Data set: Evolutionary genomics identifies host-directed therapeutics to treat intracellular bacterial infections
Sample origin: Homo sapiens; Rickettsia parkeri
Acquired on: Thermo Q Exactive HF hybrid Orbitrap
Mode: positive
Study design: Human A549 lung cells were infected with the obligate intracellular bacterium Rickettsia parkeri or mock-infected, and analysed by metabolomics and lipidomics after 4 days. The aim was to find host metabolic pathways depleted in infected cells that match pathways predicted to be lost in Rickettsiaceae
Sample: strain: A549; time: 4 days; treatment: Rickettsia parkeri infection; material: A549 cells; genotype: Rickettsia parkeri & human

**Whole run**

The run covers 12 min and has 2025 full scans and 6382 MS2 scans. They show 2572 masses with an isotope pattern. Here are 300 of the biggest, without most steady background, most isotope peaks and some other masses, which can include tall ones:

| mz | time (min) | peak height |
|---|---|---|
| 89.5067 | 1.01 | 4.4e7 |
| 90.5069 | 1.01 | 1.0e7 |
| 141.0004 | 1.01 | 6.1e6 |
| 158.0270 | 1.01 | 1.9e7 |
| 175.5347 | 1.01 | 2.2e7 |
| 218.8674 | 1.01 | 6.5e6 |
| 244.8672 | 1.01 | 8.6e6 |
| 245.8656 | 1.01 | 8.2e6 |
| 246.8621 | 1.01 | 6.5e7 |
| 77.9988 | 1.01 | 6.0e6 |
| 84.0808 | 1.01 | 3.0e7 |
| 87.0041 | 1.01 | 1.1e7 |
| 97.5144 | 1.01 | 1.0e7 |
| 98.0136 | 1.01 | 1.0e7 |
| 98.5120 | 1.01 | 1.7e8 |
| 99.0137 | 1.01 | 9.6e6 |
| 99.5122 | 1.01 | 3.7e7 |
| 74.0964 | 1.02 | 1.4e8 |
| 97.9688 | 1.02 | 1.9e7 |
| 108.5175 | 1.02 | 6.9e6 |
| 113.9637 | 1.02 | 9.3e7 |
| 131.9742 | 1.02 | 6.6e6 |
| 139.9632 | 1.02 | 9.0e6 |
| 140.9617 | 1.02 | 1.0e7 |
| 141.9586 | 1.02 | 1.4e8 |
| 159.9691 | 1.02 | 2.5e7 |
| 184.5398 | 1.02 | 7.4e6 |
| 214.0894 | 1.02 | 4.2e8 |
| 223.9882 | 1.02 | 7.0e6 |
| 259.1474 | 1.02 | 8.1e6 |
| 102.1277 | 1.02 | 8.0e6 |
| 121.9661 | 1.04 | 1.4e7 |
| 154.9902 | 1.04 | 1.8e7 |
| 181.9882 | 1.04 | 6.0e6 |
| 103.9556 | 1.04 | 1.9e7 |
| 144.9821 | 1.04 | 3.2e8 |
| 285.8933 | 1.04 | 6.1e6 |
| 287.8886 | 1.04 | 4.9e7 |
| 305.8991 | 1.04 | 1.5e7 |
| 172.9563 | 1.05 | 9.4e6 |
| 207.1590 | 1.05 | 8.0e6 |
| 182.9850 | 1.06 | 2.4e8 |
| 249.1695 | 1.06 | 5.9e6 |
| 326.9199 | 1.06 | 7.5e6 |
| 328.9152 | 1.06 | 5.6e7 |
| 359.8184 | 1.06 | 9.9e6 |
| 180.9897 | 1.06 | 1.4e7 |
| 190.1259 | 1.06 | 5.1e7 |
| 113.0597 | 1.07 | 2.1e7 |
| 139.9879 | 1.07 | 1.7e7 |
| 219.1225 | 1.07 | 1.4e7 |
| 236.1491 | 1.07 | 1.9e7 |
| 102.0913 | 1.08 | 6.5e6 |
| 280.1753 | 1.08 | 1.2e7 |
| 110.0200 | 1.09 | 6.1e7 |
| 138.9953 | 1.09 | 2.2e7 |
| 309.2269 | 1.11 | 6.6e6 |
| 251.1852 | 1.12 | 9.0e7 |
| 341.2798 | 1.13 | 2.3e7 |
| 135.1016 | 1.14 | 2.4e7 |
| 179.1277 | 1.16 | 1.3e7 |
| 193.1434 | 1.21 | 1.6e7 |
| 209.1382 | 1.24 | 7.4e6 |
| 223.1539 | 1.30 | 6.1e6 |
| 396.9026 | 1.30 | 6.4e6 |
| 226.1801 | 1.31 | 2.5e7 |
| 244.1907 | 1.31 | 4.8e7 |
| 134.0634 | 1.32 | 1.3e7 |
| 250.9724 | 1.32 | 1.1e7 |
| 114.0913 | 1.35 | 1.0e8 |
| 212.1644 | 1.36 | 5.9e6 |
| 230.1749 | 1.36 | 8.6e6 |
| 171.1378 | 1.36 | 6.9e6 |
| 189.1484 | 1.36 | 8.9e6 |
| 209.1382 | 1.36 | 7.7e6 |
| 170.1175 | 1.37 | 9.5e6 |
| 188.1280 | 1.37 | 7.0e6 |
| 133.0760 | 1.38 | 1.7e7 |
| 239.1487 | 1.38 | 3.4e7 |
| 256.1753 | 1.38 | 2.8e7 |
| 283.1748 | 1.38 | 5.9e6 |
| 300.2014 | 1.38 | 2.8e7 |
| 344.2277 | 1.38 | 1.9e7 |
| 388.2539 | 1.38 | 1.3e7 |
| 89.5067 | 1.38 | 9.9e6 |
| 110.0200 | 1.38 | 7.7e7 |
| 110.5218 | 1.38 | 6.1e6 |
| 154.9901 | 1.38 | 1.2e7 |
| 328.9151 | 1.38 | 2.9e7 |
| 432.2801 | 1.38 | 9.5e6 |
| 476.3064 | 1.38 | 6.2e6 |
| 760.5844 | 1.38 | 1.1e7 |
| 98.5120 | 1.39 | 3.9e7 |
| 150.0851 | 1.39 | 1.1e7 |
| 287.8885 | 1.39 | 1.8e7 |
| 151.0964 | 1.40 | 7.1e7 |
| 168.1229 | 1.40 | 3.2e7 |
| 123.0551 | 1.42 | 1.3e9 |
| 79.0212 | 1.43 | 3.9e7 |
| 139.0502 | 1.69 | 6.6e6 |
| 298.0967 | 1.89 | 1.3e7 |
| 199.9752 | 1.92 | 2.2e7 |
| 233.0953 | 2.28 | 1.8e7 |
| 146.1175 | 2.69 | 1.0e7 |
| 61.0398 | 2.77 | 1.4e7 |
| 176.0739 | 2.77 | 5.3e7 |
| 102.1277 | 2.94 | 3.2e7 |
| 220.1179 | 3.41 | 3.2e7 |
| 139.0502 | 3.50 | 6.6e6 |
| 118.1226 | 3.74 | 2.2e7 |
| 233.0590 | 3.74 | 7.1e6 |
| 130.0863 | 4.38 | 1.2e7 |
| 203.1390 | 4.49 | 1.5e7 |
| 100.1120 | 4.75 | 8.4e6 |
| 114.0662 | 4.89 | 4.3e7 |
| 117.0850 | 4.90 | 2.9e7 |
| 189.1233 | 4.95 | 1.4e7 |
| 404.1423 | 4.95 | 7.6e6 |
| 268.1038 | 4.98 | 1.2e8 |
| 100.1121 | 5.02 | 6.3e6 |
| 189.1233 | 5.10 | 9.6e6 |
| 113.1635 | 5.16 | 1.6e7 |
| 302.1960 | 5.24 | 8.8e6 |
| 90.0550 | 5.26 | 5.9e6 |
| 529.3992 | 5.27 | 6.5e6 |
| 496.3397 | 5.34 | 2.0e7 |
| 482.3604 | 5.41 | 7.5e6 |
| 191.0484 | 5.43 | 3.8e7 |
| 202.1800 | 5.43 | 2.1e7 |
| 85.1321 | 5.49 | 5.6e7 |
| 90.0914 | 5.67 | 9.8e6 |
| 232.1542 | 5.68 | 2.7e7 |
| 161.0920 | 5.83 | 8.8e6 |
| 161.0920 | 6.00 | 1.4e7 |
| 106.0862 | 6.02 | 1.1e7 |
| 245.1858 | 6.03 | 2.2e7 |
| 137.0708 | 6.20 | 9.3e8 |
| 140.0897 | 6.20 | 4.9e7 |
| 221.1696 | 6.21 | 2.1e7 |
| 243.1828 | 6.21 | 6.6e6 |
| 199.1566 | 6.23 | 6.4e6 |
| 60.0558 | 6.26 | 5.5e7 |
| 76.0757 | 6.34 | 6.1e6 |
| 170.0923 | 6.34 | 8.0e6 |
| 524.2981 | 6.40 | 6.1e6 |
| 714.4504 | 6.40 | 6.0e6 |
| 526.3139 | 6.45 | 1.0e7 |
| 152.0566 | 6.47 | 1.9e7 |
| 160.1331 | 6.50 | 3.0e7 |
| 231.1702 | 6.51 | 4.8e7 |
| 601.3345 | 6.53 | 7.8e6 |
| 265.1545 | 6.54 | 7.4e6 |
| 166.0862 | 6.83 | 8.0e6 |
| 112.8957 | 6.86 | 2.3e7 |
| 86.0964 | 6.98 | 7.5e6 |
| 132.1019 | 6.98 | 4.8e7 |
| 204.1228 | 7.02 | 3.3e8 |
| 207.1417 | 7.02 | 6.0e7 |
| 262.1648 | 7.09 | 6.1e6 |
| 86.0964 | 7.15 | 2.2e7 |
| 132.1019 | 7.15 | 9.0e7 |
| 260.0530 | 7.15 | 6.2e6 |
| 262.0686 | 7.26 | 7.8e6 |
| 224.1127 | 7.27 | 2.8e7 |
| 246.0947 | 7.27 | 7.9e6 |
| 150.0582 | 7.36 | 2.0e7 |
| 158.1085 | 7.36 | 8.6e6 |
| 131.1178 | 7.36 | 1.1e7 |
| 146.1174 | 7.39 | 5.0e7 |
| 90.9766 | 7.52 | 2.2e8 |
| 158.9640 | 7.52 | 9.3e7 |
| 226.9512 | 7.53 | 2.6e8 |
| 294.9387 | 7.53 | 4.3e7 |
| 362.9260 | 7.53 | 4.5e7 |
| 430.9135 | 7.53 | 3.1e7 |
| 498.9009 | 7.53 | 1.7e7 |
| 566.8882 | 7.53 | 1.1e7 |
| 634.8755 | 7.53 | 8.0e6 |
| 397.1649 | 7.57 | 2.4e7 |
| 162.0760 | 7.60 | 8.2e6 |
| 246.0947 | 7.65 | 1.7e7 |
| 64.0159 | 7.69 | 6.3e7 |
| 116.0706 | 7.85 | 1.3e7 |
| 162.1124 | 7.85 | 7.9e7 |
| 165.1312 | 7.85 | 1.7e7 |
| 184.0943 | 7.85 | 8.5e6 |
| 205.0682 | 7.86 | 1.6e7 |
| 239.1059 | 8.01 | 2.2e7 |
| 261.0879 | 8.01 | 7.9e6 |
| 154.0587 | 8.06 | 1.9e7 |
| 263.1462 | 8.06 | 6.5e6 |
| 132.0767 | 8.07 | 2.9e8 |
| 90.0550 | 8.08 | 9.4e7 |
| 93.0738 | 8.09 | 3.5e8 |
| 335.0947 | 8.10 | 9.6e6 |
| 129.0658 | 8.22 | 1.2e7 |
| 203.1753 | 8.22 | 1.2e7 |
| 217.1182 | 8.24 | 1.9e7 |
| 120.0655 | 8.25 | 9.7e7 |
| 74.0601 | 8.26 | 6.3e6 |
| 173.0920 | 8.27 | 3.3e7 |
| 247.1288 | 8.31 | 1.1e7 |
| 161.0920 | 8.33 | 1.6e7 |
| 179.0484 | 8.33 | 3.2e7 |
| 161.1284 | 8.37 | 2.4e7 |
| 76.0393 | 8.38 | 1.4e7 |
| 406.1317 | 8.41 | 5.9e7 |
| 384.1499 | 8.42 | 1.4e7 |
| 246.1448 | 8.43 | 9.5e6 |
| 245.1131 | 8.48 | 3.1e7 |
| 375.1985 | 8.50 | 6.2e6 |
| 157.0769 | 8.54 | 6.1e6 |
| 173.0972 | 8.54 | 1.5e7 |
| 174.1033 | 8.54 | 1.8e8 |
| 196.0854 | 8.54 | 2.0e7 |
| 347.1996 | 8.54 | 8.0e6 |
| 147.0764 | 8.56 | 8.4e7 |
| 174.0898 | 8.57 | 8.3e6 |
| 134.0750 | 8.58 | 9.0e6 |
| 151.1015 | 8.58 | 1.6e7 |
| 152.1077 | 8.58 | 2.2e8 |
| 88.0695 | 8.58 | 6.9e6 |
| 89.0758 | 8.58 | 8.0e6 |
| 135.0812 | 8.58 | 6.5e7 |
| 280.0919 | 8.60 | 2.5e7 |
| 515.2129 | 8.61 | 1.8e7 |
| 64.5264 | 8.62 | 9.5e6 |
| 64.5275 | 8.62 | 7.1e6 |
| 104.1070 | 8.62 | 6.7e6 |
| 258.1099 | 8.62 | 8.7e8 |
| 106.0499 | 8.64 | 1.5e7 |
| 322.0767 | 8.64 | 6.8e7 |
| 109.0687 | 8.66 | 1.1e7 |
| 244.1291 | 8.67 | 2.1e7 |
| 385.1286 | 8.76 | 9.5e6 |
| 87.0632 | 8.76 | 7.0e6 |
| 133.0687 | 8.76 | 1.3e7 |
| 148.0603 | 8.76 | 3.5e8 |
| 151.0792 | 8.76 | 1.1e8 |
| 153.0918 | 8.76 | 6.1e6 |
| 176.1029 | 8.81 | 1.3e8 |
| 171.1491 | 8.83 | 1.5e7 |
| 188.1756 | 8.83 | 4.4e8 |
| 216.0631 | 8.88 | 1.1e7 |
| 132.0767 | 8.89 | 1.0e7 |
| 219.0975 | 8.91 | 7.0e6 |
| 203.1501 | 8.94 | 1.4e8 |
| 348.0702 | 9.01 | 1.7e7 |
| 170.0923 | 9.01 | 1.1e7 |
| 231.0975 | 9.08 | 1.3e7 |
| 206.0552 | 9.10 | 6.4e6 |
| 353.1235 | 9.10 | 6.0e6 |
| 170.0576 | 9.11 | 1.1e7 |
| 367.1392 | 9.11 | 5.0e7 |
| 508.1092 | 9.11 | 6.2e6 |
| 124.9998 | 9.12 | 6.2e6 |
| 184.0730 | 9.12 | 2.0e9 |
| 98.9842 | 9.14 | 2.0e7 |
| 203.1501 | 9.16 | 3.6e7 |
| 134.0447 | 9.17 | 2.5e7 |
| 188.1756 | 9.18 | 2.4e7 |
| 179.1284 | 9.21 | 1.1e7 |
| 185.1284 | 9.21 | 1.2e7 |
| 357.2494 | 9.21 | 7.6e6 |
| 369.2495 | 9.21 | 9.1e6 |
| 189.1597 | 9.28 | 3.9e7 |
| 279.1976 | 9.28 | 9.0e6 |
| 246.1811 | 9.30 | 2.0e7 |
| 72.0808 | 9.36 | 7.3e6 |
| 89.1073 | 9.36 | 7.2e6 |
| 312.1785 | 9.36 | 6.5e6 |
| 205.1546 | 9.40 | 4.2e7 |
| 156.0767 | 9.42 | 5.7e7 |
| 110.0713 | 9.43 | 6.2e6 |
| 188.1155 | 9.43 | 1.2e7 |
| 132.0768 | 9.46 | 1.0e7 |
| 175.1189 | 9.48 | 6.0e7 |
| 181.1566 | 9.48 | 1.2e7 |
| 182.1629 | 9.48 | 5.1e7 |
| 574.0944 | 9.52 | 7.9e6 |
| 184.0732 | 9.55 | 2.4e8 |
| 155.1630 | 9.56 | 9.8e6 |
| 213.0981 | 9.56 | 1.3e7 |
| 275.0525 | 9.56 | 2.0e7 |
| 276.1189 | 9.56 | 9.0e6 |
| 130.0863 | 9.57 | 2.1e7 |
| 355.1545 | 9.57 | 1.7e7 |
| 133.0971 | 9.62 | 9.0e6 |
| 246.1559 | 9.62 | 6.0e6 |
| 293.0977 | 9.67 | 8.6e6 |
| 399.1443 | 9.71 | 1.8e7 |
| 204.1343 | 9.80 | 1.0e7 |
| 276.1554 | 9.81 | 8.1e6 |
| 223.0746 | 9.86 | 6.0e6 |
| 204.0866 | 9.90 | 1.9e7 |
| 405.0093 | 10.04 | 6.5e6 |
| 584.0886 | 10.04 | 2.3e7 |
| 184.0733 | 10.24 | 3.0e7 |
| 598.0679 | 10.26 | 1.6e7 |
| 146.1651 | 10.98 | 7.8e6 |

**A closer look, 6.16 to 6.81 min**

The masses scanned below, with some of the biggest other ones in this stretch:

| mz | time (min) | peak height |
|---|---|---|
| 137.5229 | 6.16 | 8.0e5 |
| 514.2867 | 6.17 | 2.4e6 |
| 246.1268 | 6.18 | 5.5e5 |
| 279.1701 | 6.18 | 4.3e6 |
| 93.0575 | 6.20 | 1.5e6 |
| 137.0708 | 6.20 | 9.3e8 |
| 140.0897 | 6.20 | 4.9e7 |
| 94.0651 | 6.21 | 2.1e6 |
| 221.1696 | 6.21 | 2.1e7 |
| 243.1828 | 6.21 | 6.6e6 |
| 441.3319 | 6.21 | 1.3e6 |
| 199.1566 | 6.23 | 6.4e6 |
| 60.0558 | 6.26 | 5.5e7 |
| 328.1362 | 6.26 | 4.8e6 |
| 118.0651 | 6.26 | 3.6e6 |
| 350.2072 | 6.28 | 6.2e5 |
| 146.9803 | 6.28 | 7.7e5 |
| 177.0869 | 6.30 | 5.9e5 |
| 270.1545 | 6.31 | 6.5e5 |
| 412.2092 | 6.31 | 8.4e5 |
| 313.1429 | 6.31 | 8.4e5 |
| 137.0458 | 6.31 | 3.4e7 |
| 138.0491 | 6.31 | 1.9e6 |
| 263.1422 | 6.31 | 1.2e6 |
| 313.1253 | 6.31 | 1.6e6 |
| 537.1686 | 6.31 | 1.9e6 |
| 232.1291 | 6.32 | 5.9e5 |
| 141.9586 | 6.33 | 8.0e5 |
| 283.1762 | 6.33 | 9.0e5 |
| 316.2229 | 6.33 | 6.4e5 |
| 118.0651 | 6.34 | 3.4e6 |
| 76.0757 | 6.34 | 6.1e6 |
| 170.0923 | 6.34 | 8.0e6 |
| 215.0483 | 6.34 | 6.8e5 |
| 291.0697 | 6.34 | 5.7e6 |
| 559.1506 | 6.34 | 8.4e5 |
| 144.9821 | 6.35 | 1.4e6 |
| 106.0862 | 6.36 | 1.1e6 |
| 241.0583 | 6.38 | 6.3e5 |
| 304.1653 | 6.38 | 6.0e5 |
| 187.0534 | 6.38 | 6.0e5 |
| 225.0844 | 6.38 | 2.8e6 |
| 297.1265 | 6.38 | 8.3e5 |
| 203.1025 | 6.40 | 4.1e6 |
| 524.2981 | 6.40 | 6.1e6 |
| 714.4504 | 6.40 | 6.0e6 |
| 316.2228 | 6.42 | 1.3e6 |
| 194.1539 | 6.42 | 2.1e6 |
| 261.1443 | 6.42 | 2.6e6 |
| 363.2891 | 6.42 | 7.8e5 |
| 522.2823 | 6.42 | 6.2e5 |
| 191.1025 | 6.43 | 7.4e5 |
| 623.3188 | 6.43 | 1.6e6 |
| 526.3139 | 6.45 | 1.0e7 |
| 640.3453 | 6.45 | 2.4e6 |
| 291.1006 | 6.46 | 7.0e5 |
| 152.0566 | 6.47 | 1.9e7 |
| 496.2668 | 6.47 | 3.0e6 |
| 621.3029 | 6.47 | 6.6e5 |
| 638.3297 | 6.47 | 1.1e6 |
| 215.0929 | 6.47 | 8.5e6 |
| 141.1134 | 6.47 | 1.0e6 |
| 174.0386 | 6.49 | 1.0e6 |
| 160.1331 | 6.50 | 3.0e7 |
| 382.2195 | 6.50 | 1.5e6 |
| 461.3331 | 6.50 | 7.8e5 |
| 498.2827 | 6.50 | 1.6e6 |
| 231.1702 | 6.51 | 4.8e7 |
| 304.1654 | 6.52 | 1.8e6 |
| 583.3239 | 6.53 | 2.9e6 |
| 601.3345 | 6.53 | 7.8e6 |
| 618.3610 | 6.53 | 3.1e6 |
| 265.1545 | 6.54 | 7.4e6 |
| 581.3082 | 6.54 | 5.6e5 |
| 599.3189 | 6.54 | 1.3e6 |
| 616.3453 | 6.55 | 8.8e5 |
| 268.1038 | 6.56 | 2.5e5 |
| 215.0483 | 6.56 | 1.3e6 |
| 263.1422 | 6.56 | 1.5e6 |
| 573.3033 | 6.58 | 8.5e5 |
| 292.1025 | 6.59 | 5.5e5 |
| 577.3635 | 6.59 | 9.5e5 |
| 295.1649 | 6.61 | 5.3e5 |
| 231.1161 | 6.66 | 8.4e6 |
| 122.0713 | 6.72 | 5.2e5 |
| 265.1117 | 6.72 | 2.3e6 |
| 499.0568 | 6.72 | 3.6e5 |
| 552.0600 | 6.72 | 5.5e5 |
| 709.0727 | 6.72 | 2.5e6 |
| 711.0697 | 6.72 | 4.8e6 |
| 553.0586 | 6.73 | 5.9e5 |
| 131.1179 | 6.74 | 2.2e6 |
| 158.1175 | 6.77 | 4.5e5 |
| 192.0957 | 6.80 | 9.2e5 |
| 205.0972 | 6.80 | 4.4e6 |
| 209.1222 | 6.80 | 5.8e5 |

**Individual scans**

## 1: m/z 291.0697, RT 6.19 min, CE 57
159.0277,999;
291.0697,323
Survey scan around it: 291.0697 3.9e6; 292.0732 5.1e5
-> Composition C10H12N4NaO5+; not identified further. This scan alone may not settle the call.
Peak formulas, by exact mass: 159.0277: C5H4N4NaO+ (loss of C5H8O4) | 291.0697: C10H12N4NaO5+ (precursor)
Ranked candidates for C10H12N4O5 [M+Na]+: Inosine, O=c1nc[nH]c2c1ncn2C1OC(CO)C(O)C1O (28%) | not listed (72%)

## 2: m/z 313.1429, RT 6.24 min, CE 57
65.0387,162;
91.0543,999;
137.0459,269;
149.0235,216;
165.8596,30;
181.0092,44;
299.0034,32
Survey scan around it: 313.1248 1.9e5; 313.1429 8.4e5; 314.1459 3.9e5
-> [M+H]+ of C19H20O4; probably Benzyl butyl phthalate, CCCCOC(=O)c1ccccc1C(=O)OCc1ccccc1 or a near isomer. Likely class: Benzene and substituted derivatives.
Peak formulas, by exact mass: 65.0387: C5H5+ | 91.0543: C7H7+ | 149.0235: C8H5O3+ (loss of C11H16O)

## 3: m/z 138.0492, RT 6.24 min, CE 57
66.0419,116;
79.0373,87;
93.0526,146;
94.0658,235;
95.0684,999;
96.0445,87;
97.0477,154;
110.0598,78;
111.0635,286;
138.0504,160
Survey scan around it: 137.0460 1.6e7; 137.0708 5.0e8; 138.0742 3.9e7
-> Composition C5H5N4O+; not identified further. The selected precursor is its M+1 isotope peak. The spectrum may be mixed.

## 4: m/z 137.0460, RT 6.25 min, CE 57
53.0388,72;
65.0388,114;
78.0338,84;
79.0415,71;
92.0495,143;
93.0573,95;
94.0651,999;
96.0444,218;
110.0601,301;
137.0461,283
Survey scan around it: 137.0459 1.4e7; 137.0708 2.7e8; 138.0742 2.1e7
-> C5H5N4O+; most likely C5H4N4O as [M+H]+. No structure assigned. The spectrum may be mixed.

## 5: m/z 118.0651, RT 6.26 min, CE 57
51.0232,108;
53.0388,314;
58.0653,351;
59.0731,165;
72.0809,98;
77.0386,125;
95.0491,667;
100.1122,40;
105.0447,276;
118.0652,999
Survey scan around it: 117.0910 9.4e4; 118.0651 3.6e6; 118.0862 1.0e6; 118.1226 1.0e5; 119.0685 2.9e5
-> Composition C8H8N+; not identified further.

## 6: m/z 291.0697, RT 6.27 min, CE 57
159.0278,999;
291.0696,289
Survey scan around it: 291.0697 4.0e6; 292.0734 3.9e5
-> Composition C10H12N4NaO5+; not identified further. This scan alone may not settle the call.
Peak formulas, by exact mass: 159.0278: C5H4N4NaO+ (loss of C5H8O4) | 291.0696: C10H12N4NaO5+ (precursor)
Ranked candidates for C10H12N4O5 [M+Na]+: Inosine, O=c1nc[nH]c2c1ncn2C1OC(CO)C(O)C1O (28%) | not listed (72%)

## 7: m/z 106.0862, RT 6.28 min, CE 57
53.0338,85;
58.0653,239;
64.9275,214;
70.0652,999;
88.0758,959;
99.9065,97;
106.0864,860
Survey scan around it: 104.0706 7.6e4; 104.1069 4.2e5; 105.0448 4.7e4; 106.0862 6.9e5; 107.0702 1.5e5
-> Likely Diethanolamine, OCCNCCO (C4H11NO2, [M+H]+). Likely class: Organonitrogen compounds.
Peak formulas, by exact mass: 58.0653: C3H8N+ (loss of CH4O2) | 70.0652: C4H8N+ (loss of 2 H2O) | 88.0758: C4H10NO+ (loss of H2O) | 106.0864: C4H12NO2+ (precursor)
Ranked candidates for C4H11NO2 [M+H]+: Diethanolamine, OCCNCCO (86%) | not listed (14%)

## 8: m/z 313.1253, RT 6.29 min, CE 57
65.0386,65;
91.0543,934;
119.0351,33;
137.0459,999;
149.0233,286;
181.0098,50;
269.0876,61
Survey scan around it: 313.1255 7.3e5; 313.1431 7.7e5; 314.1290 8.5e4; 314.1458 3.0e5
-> Ranked ion formulas (unconfirmed): C11H17N6O5+ 0.77. Under C11H17N6O5+: assigned ions: 269.0876 C10H13N4O5+, 137.0459 C5H5N4O+, 91.0543 C7H7+, 65.0386 C5H5+. The spectrum may be mixed.

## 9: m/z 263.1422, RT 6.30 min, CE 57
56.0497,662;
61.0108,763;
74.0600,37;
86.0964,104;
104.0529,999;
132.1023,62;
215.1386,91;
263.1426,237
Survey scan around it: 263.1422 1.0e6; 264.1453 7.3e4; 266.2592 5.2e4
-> C11H23N2O3S+; most likely C11H22N2O3S as [M+H]+. No structure assigned. Likely class: Carboxylic acids and derivatives.
Peak formulas, by exact mass: 56.0497: C3H6N+ | 61.0108: C2H5S+ | 86.0964: C5H12N+ (loss of C6H11NO3S) | 104.0529: C4H10NS+ (loss of C7H13NO3) | 132.1023: C6H14NO2+ (loss of C5H9NOS) | 215.1386: C10H19N2O3+ (loss of CH4S) | 263.1426: C11H23N2O3S+ (precursor)
Ranked candidates for C11H22N2O3S [M+H]+: methionylisoleucine, CCC(C)C(NC(=O)C(N)CCSC)C(=O)O (42%) | Met-Leu, CSCCC(N)C(=O)NC(CC(C)C)C(=O)O (17%) | not listed (41%)

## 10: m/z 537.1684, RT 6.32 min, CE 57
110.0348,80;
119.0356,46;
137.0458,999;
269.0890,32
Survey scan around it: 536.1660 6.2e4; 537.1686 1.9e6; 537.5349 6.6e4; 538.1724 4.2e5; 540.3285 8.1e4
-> Composition C20H25N8O10+; not identified further. Likely class: Purine nucleosides.
Peak formulas, by exact mass: 110.0348: C4H4N3O+ | 119.0356: C5H3N4+ | 137.0458: C5H5N4O+

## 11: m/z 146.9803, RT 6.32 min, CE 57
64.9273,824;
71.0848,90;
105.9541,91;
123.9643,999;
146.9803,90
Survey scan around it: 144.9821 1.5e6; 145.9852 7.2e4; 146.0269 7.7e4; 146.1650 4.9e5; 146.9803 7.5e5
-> Reads as inorganic or metal-containing ion.

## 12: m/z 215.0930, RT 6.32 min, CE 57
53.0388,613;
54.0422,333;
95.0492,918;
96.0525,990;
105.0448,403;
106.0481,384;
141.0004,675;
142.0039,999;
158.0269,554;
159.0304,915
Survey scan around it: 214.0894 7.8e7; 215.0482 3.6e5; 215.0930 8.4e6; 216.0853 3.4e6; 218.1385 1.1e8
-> Mass differences fit C4H8 to 159.0304. Small ions: 105.0448 C6H5N2+, 95.0492 C6H7O+, 53.0388 C4H5+.

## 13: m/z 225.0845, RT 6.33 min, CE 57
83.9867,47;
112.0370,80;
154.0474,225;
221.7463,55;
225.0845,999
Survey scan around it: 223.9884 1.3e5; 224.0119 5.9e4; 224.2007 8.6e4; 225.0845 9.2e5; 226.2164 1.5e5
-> C8H14N2NaO4+; most likely C8H14N2O4 as [M+Na]+. No structure assigned. Likely class: Carboxylic acids and derivatives. This scan alone may not settle the call.
Peak formulas, by exact mass: 112.0370: C3H7NNaO2+ (loss of C5H7NO2) | 154.0474: C5H9NNaO3+ (loss of C3H5NO) | 225.0845: C8H14N2NaO4+ (precursor)
Ranked candidates for C8H14N2O4 [M+Na]+: Hydroxyprolyl-Alanine, CC(NC(=O)C1CC(O)CN1)C(=O)O (12%) | 2-[[(2S)-2-acetamidopropanoyl]amino]propanoic acid, CC(=O)NC(C)C(=O)NC(C)C(=O)O (11%) | not listed (77%)

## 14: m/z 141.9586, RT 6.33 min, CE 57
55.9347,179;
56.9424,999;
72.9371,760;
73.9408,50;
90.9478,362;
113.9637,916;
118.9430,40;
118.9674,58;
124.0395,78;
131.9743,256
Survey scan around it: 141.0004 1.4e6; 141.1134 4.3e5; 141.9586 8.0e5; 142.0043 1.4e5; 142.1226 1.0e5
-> Reads as inorganic or metal-containing ion.

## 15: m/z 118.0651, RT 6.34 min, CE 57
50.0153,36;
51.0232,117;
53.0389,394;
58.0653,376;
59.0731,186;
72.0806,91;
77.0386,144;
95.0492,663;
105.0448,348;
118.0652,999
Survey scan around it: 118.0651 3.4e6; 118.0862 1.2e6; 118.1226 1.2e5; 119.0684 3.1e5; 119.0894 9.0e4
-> Composition C8H8N+; not identified further.

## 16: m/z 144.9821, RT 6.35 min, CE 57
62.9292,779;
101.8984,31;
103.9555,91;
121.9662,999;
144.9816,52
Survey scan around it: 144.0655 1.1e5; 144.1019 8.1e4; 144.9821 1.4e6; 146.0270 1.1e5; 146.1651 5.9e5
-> Reads as inorganic or metal-containing ion.

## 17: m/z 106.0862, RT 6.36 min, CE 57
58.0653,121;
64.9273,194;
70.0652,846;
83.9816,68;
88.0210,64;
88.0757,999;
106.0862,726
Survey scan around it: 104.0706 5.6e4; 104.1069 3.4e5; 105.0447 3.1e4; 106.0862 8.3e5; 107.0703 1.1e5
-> [M+H]+ of C4H11NO2; probably Diethanolamine, OCCNCCO or a near isomer. Likely class: Organonitrogen compounds.
Peak formulas, by exact mass: 58.0653: C3H8N+ (loss of CH4O2) | 70.0652: C4H8N+ (loss of 2 H2O) | 88.0757: C4H10NO+ (loss of H2O) | 106.0862: C4H12NO2+ (precursor)
Ranked candidates for C4H11NO2 [M+H]+: Diethanolamine, OCCNCCO (45%) | not listed (55%)

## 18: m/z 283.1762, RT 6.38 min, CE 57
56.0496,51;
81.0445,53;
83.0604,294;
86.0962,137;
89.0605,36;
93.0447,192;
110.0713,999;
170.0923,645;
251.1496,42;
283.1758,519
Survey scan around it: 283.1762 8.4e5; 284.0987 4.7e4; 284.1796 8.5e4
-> C13H23N4O3+; most likely C13H22N4O3 as [M+H]+. No structure assigned. Likely class: Carboxylic acids and derivatives.
Peak formulas, by exact mass: 56.0496: C3H6N+ | 81.0445: C4H5N2+ | 83.0604: C4H7N2+ | 86.0962: C5H12N+ (loss of C8H11N3O3) | 93.0447: C5H5N2+ (loss of C8H18N2O3) | 110.0713: C5H8N3+ (loss of C8H15NO3) | 170.0923: C7H12N3O2+ (loss of C6H11NO) | 251.1496: C12H19N4O2+ (loss of CH4O) | 283.1758: C13H23N4O3+ (precursor)
Ranked candidates for C13H22N4O3 [M+H]+: COC(=O)C(Cc1cnc[nH]1)NC(=O)C(N)CC(C)C (in silico) (19%) | not listed (81%)

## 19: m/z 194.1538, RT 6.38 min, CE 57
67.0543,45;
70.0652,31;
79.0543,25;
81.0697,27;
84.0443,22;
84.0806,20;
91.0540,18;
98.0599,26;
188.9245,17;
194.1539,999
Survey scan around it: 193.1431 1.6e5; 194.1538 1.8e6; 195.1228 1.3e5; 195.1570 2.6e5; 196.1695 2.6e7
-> C12H20NO+; most likely C12H19NO as [M+H]+. No structure assigned.
Peak formulas, by exact mass: 67.0543: C5H7+ (loss of C7H13NO) | 70.0652: C4H8N+ (loss of C8H12O) | 79.0543: C6H7+ (loss of C6H13NO) | 81.0697: C6H9+ (loss of C6H11NO) | 84.0443: C4H6NO+ (loss of C8H14) | 84.0806: C5H10N+ (loss of C7H10O) | 91.0540: C7H7+ (loss of C5H13NO) | 98.0599: C5H8NO+ (loss of C7H12) | 194.1539: C12H20NO+ (precursor)
Ranked candidates for C12H19NO [M+H]+: 1-azatricyclo[7.3.1.05,13]tridecan-2-one, O=C1CCC2CCCC3CCCN1C32 (15%) | 4-methyl-9-azatricyclo[7.3.0.03,5]dodecan-8-one, CC1C2CCC(=O)N3CCCC3CC12 (6%) | C=CCC1CCCC(=O)N2CCCC12 (5%) | not listed (74%)

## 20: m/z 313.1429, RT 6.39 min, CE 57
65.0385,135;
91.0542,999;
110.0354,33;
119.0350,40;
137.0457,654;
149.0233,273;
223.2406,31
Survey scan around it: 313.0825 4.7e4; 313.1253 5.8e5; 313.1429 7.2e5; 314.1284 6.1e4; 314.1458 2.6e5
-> Tentatively Benzyl butyl phthalate, CCCCOC(=O)c1ccccc1C(=O)OCc1ccccc1 or a related isomer (C19H20O4, [M+H]+). Likely class: Benzene and substituted derivatives.
Peak formulas, by exact mass: 65.0385: C5H5+ | 91.0542: C7H7+ | 149.0233: C8H5O3+ (loss of C11H16O)

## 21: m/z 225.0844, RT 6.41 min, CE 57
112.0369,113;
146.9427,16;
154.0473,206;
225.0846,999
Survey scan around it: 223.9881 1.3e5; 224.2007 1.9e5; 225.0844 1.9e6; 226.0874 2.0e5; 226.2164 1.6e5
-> C8H14N2NaO4+; most likely C8H14N2O4 as [M+Na]+. No structure assigned. Likely class: Carboxylic acids and derivatives.
Peak formulas, by exact mass: 112.0369: C3H7NNaO2+ (loss of C5H7NO2) | 154.0473: C5H9NNaO3+ (loss of C3H5NO) | 225.0846: C8H14N2NaO4+ (precursor)
Ranked candidates for C8H14N2O4 [M+Na]+: Hydroxyprolyl-Alanine, CC(NC(=O)C1CC(O)CN1)C(=O)O (13%) | 2-[[(2S)-2-acetamidopropanoyl]amino]propanoic acid, CC(=O)NC(C)C(=O)NC(C)C(=O)O (12%) | not listed (75%)

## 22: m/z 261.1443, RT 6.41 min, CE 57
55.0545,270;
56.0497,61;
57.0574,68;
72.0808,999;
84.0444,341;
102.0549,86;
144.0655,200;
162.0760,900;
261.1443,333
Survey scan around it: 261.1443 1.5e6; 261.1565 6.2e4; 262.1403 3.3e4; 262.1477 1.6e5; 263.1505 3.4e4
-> C11H21N2O5+; most likely C11H20N2O5 as [M+H]+. No structure assigned. Likely class: Carboxylic acids and derivatives.
Peak formulas, by exact mass: 55.0545: C4H7+ | 56.0497: C3H6N+ | 72.0808: C4H10N+ (loss of C7H11NO5) | 84.0444: C4H6NO+ (loss of C7H15NO4) | 102.0549: C4H8NO2+ (loss of C7H13NO3) | 144.0655: C6H10NO3+ (loss of C5H11NO2) | 162.0760: C6H12NO4+ (loss of C5H9NO) | 261.1443: C11H21N2O5+ (precursor)

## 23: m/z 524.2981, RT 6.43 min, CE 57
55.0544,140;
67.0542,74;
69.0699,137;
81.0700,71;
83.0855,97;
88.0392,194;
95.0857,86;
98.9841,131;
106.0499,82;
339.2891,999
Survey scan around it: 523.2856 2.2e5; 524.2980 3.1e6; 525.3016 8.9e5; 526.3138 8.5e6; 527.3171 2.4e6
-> [M+H]+ of C24H46NO9P. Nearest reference: LPS 18:1; the fit is partial. Double-bond position and branching are not determined. (lysophosphatidylserine).
Peak formulas, by exact mass: 81.0700: C6H9+ | 88.0392: C3H6NO2+ | 98.9841: H4O4P+ | 106.0499: C3H8NO3+ | 339.2891: C21H39O3+ (loss of C3H8NO6P)

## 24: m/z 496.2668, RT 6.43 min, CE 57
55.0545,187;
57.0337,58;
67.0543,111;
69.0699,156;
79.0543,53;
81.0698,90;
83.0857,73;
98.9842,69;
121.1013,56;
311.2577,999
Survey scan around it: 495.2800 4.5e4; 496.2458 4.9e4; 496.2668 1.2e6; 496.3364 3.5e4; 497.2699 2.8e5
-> Composition C22H43NO9P+; not identified further. Likely class: Glycerophospholipids.
Peak formulas, by exact mass: 55.0545: C4H7+ | 57.0337: C3H5O+ | 67.0543: C5H7+ | 69.0699: C5H9+ | 79.0543: C6H7+ | 81.0698: C6H9+ | 83.0857: C6H11+ | 98.9842: H4O4P+ | 121.1013: C9H13+ | 311.2577: C19H35O3+ (loss of C3H8NO6P)

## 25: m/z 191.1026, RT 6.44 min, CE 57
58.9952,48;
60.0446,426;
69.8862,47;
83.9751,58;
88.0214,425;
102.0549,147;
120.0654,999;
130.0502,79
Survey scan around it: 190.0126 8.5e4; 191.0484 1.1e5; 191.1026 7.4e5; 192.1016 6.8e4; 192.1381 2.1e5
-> C7H15N2O4+; most likely C7H14N2O4 as [M+H]+. No structure assigned. Likely class: Carboxylic acids and derivatives.
Peak formulas, by exact mass: 60.0446: C2H6NO+ (loss of C5H9NO3) | 102.0549: C4H8NO2+ (loss of C3H7NO2) | 120.0654: C4H10NO3+ (loss of C3H5NO) | 130.0502: C5H8NO3+ (loss of C2H7NO)
Ranked candidates for C7H14N2O4 [M+H]+: COC(=O)C(CO)NC(=O)C(C)N (in silico) (11%) | not listed (89%)

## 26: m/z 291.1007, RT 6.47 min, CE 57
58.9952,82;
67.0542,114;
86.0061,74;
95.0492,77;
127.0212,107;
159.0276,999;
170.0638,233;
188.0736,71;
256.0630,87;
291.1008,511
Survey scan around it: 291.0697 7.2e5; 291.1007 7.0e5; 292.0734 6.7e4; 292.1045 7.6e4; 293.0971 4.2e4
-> Small ions: 95.0492 C6H7O+, 67.0542 C5H7+. The spectrum may be mixed.

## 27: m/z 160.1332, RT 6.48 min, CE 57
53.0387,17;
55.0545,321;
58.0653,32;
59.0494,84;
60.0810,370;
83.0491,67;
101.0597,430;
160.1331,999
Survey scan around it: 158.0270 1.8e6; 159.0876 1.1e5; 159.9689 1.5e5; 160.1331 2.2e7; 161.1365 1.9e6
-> Composition C8H18NO2+; not identified further.
Peak formulas, by exact mass: 55.0545: C4H7+ (loss of C4H11NO2) | 58.0653: C3H8N+ (loss of C5H10O2) | 59.0494: C3H7O+ (loss of C5H11NO) | 60.0810: C3H10N+ (loss of C5H8O2) | 83.0491: C5H7O+ | 101.0597: C5H9O2+ (loss of C3H9N) | 160.1331: C8H18NO2+ (precursor)

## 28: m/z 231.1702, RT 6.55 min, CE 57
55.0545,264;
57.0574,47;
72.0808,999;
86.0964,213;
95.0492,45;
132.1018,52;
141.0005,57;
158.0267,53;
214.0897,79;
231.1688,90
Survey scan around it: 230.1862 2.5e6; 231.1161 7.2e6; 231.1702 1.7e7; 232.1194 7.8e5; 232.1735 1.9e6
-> Composition C11H23N2O3+; not identified further. Likely class: Carboxylic acids and derivatives.
Peak formulas, by exact mass: 55.0545: C4H7+ (loss of C7H16N2O3) | 72.0808: C4H10N+ (loss of C7H13NO3) | 86.0964: C5H12N+ (loss of C6H11NO3) | 95.0492: C6H7O+ | 132.1018: C6H14NO2+ (loss of C5H9NO) | 231.1688: C11H23N2O3+ (precursor)

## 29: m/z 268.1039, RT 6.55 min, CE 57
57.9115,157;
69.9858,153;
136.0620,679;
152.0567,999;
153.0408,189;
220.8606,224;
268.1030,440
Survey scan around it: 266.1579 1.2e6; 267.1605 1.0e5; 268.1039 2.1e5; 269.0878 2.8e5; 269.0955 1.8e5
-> C10H14N5O4+; most likely C10H13N5O4 as [M+H]+. No structure assigned.
Peak formulas, by exact mass: 136.0620: C5H6N5+ (loss of C5H8O4) | 152.0567: C5H6N5O+ (loss of C5H8O3) | 153.0408: C5H5N4O2+ (loss of C5H9NO2) | 268.1030: C10H14N5O4+ (precursor)
Ranked candidates for C10H13N5O4 [M+H]+: 2'-Deoxyguanosine, N=c1nc(O)c2ncn(C3CC(O)C(CO)O3)c2[nH]1 (9%) | Nc1nc(=O)c2ncn(C3OC(CO)CC3O)c2[nH]1 (4%) | not listed (87%)

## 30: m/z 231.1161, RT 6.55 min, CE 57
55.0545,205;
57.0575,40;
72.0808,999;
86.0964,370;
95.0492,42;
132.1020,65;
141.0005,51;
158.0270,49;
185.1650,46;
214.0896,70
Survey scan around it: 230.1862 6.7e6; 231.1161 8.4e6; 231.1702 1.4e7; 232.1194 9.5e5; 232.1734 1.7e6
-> Composition C10H19N2O2S+; not identified further.
Peak formulas, by exact mass: 55.0545: C4H7+ (loss of C6H12N2O2S) | 72.0808: C4H10N+ (loss of C6H9NO2S) | 86.0964: C5H12N+ (loss of C5H7NO2S) | 95.0492: C6H7O+ (loss of C4H12N2OS) | 132.1020: C6H14NO2+ (loss of C4H5NS) | 158.0270: C6H8NO2S+ (loss of C4H11N) | 214.0896: C10H16NO2S+ (loss of NH3)

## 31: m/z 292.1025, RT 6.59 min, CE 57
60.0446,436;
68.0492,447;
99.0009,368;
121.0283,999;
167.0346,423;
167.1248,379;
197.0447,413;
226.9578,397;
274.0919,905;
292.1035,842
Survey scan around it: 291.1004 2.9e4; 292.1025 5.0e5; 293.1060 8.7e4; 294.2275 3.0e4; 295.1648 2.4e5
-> Composition C11H18NO8+; not identified further.
Peak formulas, by exact mass: 60.0446: C2H6NO+ | 68.0492: C4H6N+ | 121.0283: C7H5O2+ | 167.0346: C8H7O4+ | 197.0447: C9H9O5+ | 274.0919: C11H16NO7+ (loss of H2O) | 292.1035: C11H18NO8+ (precursor)

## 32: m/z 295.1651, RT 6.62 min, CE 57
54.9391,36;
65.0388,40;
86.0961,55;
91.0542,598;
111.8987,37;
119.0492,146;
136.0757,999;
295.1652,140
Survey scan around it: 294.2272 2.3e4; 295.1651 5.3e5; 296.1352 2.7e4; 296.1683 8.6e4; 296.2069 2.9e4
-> [M+H]+ of C15H22N2O4: H-Tyr-Leu-OH, CC(C)CC(NC(=O)C(N)Cc1ccc(O)cc1)C(=O)O, or an isomer much like it. Likely class: Carboxylic acids and derivatives.
Peak formulas, by exact mass: 86.0961: C5H12N+ | 91.0542: C7H7+ | 119.0492: C8H7O+ (loss of C7H16N2O3) | 136.0757: C8H10NO+ (loss of C7H13NO3) | 295.1652: C15H23N2O4+ (precursor)
Ranked candidates for C15H22N2O4 [M+H]+: H-Tyr-Leu-OH, CC(C)CC(NC(=O)C(N)Cc1ccc(O)cc1)C(=O)O (40%) | H-Tyr-Ile-OH, CCC(C)C(NC(=O)C(N)Cc1ccc(O)cc1)C(=O)O (9%) | not listed (51%)

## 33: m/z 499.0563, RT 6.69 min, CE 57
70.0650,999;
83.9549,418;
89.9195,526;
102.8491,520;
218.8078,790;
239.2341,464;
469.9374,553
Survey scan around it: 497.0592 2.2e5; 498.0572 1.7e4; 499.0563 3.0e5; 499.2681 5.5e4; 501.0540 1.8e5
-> Reads as inorganic or metal-containing ion.

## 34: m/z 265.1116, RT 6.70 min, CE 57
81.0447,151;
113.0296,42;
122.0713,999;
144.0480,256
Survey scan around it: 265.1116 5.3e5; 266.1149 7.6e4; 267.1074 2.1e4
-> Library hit: Thiamine; C12H17N4OS; [M]+; Cc1ncc(C[n+]2csc(CCO)c2C)c(=N)[nH]1. Class: Organoheterocyclic compounds / Diazines.
Peak formulas, by exact mass: 81.0447: C4H5N2+ (loss of C8H12N2OS) | 122.0713: C6H8N3+ (*Cc1cnc(C)[nH]c1=N) | 144.0480: C6H10NOS+ (loss of C6H7N3)

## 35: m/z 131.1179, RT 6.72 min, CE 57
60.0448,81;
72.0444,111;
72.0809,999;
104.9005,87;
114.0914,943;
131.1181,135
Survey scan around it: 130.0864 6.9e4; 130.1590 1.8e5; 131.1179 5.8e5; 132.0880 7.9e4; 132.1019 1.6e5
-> C6H14N2O, seen as [M+H]+; assigned to N-acetylputrescine, CC(=O)NCCCCN. Likely class: Carboximidic acids and derivatives.
Peak formulas, by exact mass: 60.0448: C2H6NO+ (loss of C4H9N) | 72.0444: C3H6NO+ (loss of C3H9N) | 72.0809: C4H10N+ (*CCCCN) | 114.0914: C6H12NO+ (loss of NH3) | 131.1181: C6H15N2O+ (precursor)
Ranked candidates for C6H14N2O [M+H]+: N-acetylputrescine, CC(=O)NCCCCN (100%) | not listed (0%)

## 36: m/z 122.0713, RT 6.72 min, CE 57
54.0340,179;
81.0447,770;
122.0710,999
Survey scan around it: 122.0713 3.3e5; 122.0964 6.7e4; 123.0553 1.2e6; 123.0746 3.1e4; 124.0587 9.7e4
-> Comes out with scan 34, which has this ion among its fragments, so it may be a piece broken off in the ion source. Without that clue: Composition C6H8N3+; not identified further.
Peak formulas, by exact mass: 54.0340: C3H4N+ (loss of C3H4N2) | 81.0447: C4H5N2+ (loss of C2H3N) | 122.0710: C6H8N3+ (precursor)

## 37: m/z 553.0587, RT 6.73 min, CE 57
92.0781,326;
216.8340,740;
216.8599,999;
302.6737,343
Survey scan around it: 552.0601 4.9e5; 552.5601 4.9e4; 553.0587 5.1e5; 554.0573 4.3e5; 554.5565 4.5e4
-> Reads as inorganic or metal-containing ion.

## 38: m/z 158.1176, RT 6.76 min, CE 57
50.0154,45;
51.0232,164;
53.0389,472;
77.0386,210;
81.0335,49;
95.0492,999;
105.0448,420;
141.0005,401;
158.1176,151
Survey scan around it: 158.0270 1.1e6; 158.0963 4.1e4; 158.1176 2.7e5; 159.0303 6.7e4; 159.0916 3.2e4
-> Composition C8H16NO2+; not identified further.
Peak formulas, by exact mass: 51.0232: C4H3+ | 53.0389: C4H5+ (loss of C4H11NO2) | 77.0386: C6H5+ | 81.0335: C5H5O+ | 95.0492: C6H7O+ | 158.1176: C8H16NO2+ (precursor)

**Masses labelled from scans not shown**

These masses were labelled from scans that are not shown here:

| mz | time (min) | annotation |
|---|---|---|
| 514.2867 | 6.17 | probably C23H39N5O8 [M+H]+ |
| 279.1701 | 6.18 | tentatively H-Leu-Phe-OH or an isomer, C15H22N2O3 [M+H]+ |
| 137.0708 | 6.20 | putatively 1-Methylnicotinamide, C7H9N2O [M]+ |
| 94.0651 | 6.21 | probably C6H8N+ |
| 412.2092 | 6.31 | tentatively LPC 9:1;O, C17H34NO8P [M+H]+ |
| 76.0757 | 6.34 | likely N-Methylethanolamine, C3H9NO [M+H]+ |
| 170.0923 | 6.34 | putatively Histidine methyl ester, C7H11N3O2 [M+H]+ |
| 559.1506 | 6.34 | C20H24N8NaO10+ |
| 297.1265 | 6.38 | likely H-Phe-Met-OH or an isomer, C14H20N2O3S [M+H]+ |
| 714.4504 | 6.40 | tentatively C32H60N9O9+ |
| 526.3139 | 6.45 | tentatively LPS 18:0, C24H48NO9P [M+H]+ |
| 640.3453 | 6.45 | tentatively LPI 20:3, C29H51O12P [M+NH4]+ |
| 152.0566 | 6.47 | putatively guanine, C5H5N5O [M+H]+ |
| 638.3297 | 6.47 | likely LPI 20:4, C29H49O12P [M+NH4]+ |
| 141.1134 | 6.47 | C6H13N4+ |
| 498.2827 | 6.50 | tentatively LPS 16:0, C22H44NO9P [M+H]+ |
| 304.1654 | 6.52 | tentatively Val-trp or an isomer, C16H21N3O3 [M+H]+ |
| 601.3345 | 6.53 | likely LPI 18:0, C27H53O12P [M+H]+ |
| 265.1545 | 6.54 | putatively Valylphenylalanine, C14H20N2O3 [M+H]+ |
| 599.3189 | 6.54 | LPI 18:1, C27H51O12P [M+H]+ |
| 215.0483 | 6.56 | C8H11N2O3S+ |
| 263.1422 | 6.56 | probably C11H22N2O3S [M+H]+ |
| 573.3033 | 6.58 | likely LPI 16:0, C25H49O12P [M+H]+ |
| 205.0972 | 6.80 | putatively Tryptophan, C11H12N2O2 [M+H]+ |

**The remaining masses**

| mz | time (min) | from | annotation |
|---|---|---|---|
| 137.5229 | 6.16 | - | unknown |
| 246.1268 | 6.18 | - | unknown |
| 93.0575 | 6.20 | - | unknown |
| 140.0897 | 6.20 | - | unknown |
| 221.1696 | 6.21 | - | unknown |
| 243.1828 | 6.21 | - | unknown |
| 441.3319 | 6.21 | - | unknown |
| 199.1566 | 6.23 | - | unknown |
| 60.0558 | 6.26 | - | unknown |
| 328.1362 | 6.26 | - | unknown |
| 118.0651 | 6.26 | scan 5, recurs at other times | probably C8H8N+ (perhaps background, or a peak's tail) |
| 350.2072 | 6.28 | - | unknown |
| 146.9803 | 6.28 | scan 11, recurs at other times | probably an inorganic or metal-containing ion (perhaps background, or a peak's tail) |
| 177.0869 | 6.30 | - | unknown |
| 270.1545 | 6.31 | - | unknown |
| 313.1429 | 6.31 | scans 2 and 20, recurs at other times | likely Benzyl butyl phthalate or an isomer, C19H20O4 [M+H]+, usually a lab contaminant (perhaps background, or a peak's tail) |
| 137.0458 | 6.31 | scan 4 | probably C5H4N4O [M+H]+ (the spectrum may be mixed) |
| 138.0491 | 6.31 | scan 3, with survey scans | probably an isotope peak of 137.0458 |
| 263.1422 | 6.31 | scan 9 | probably C11H22N2O3S [M+H]+ |
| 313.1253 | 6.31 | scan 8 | unknown |
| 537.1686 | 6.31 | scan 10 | C20H25N8O10+ |
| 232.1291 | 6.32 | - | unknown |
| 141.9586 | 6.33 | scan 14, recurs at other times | probably an inorganic or metal-containing ion (perhaps background, or a peak's tail) |
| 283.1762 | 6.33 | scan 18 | probably C13H22N4O3 [M+H]+ |
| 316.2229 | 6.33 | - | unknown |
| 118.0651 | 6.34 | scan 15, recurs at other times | probably C8H8N+ (perhaps background, or a peak's tail) |
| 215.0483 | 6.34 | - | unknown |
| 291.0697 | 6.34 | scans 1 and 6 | probably C10H12N4NaO5+ |
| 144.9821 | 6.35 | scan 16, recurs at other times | probably an inorganic or metal-containing ion (perhaps background, or a peak's tail) |
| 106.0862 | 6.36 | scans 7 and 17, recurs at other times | likely Diethanolamine, C4H11NO2 [M+H]+, usually a lab contaminant (perhaps background, or a peak's tail) |
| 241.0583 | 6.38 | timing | probably [M+K]+ of the molecule that gives 225.0844 (C8H14N2O4) |
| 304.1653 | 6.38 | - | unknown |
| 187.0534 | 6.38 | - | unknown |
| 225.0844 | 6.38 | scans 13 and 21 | probably C8H14N2O4 [M+Na]+ |
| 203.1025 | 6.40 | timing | probably [M+H]+ of the molecule that gives 225.0844 (C8H14N2O4) |
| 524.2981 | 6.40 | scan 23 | tentatively LPS 18:1 or an isomer, C24H46NO9P [M+H]+ |
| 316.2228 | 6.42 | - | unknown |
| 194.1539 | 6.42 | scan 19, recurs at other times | probably C12H19NO [M+H]+ (perhaps background, or a peak's tail) |
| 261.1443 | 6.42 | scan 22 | probably C11H20N2O5 [M+H]+ |
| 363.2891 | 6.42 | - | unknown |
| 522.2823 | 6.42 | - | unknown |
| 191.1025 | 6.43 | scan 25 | probably C7H14N2O4 [M+H]+ |
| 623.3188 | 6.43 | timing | probably [M+H]+ of the molecule that gives 640.3453 (tentatively LPI 20:3) |
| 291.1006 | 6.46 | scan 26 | unknown |
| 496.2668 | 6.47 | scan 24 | C22H43NO9P+ |
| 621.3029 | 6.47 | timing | probably [M+H]+ of the molecule that gives 638.3297 (likely LPI 20:4) |
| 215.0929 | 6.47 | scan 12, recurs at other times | unknown (perhaps background, or a peak's tail) |
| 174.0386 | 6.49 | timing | probably [M+Na]+ of the molecule that gives 152.0566 (putatively guanine) |
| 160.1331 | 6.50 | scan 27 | C8H18NO2+ |
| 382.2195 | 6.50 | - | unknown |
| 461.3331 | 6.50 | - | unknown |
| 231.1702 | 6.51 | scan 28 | C11H23N2O3+ |
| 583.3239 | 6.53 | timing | probably [M+H-H2O]+ of the molecule that gives 601.3345 (likely LPI 18:0) |
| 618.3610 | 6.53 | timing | probably [M+NH4]+ of the molecule that gives 601.3345 (likely LPI 18:0) |
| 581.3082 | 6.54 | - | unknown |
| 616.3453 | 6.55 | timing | probably [M+NH4]+ of the molecule that gives 599.3189 (LPI 18:1) |
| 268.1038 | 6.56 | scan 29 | probably C10H13N5O4 [M+H]+ |
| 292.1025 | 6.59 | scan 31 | C11H18NO8+ |
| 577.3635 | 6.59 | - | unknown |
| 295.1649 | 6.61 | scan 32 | H-Tyr-Leu-OH or an isomer, C15H22N2O4 [M+H]+ |
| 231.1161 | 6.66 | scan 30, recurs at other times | C10H19N2O2S+ (perhaps background, or a peak's tail) |
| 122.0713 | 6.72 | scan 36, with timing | C6H8N3+, probably an in-source fragment of the molecule that gives 265.1117 (putatively Thiamine) |
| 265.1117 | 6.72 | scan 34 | putatively Thiamine, C12H17N4OS [M]+ |
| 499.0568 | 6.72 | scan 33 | probably an inorganic or metal-containing ion |
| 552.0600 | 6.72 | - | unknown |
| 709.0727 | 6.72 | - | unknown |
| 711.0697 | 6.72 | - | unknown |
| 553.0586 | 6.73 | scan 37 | probably an inorganic or metal-containing ion |
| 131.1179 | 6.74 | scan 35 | N-acetylputrescine, C6H14N2O [M+H]+ |
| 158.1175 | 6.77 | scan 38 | C8H16NO2+ |
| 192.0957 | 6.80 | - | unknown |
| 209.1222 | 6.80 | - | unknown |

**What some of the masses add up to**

- At 6.38 min, 3 masses probably come from one molecule, C8H14N2O4: 225.0844 [M+Na]+, 203.1025 [M+H]+ and 241.0583 [M+K]+.
- At 6.45 min, 2 masses probably come from one molecule, tentatively LPI 20:3 (C29H51O12P): 640.3453 [M+NH4]+ and 623.3188 [M+H]+.
- At 6.47 min, 2 masses probably come from one molecule, putatively guanine (C5H5N5O): 152.0566 [M+H]+ and 174.0386 [M+Na]+.
- At 6.47 min, 2 masses probably come from one molecule, likely LPI 20:4 (C29H49O12P): 638.3297 [M+NH4]+ and 621.3029 [M+H]+.
- At 6.53 min, 3 masses probably come from one molecule, likely LPI 18:0 (C27H53O12P): 601.3345 [M+H]+, 618.3610 [M+NH4]+ and 583.3239 [M+H-H2O]+.
- At 6.54 min, 2 masses probably come from one molecule, LPI 18:1 (C27H51O12P): 599.3189 [M+H]+ and 616.3453 [M+NH4]+.
- At 6.72 min, 2 masses probably come from one molecule, putatively Thiamine (C12H17N4OS): 265.1117 [M]+ and 122.0713 fragment.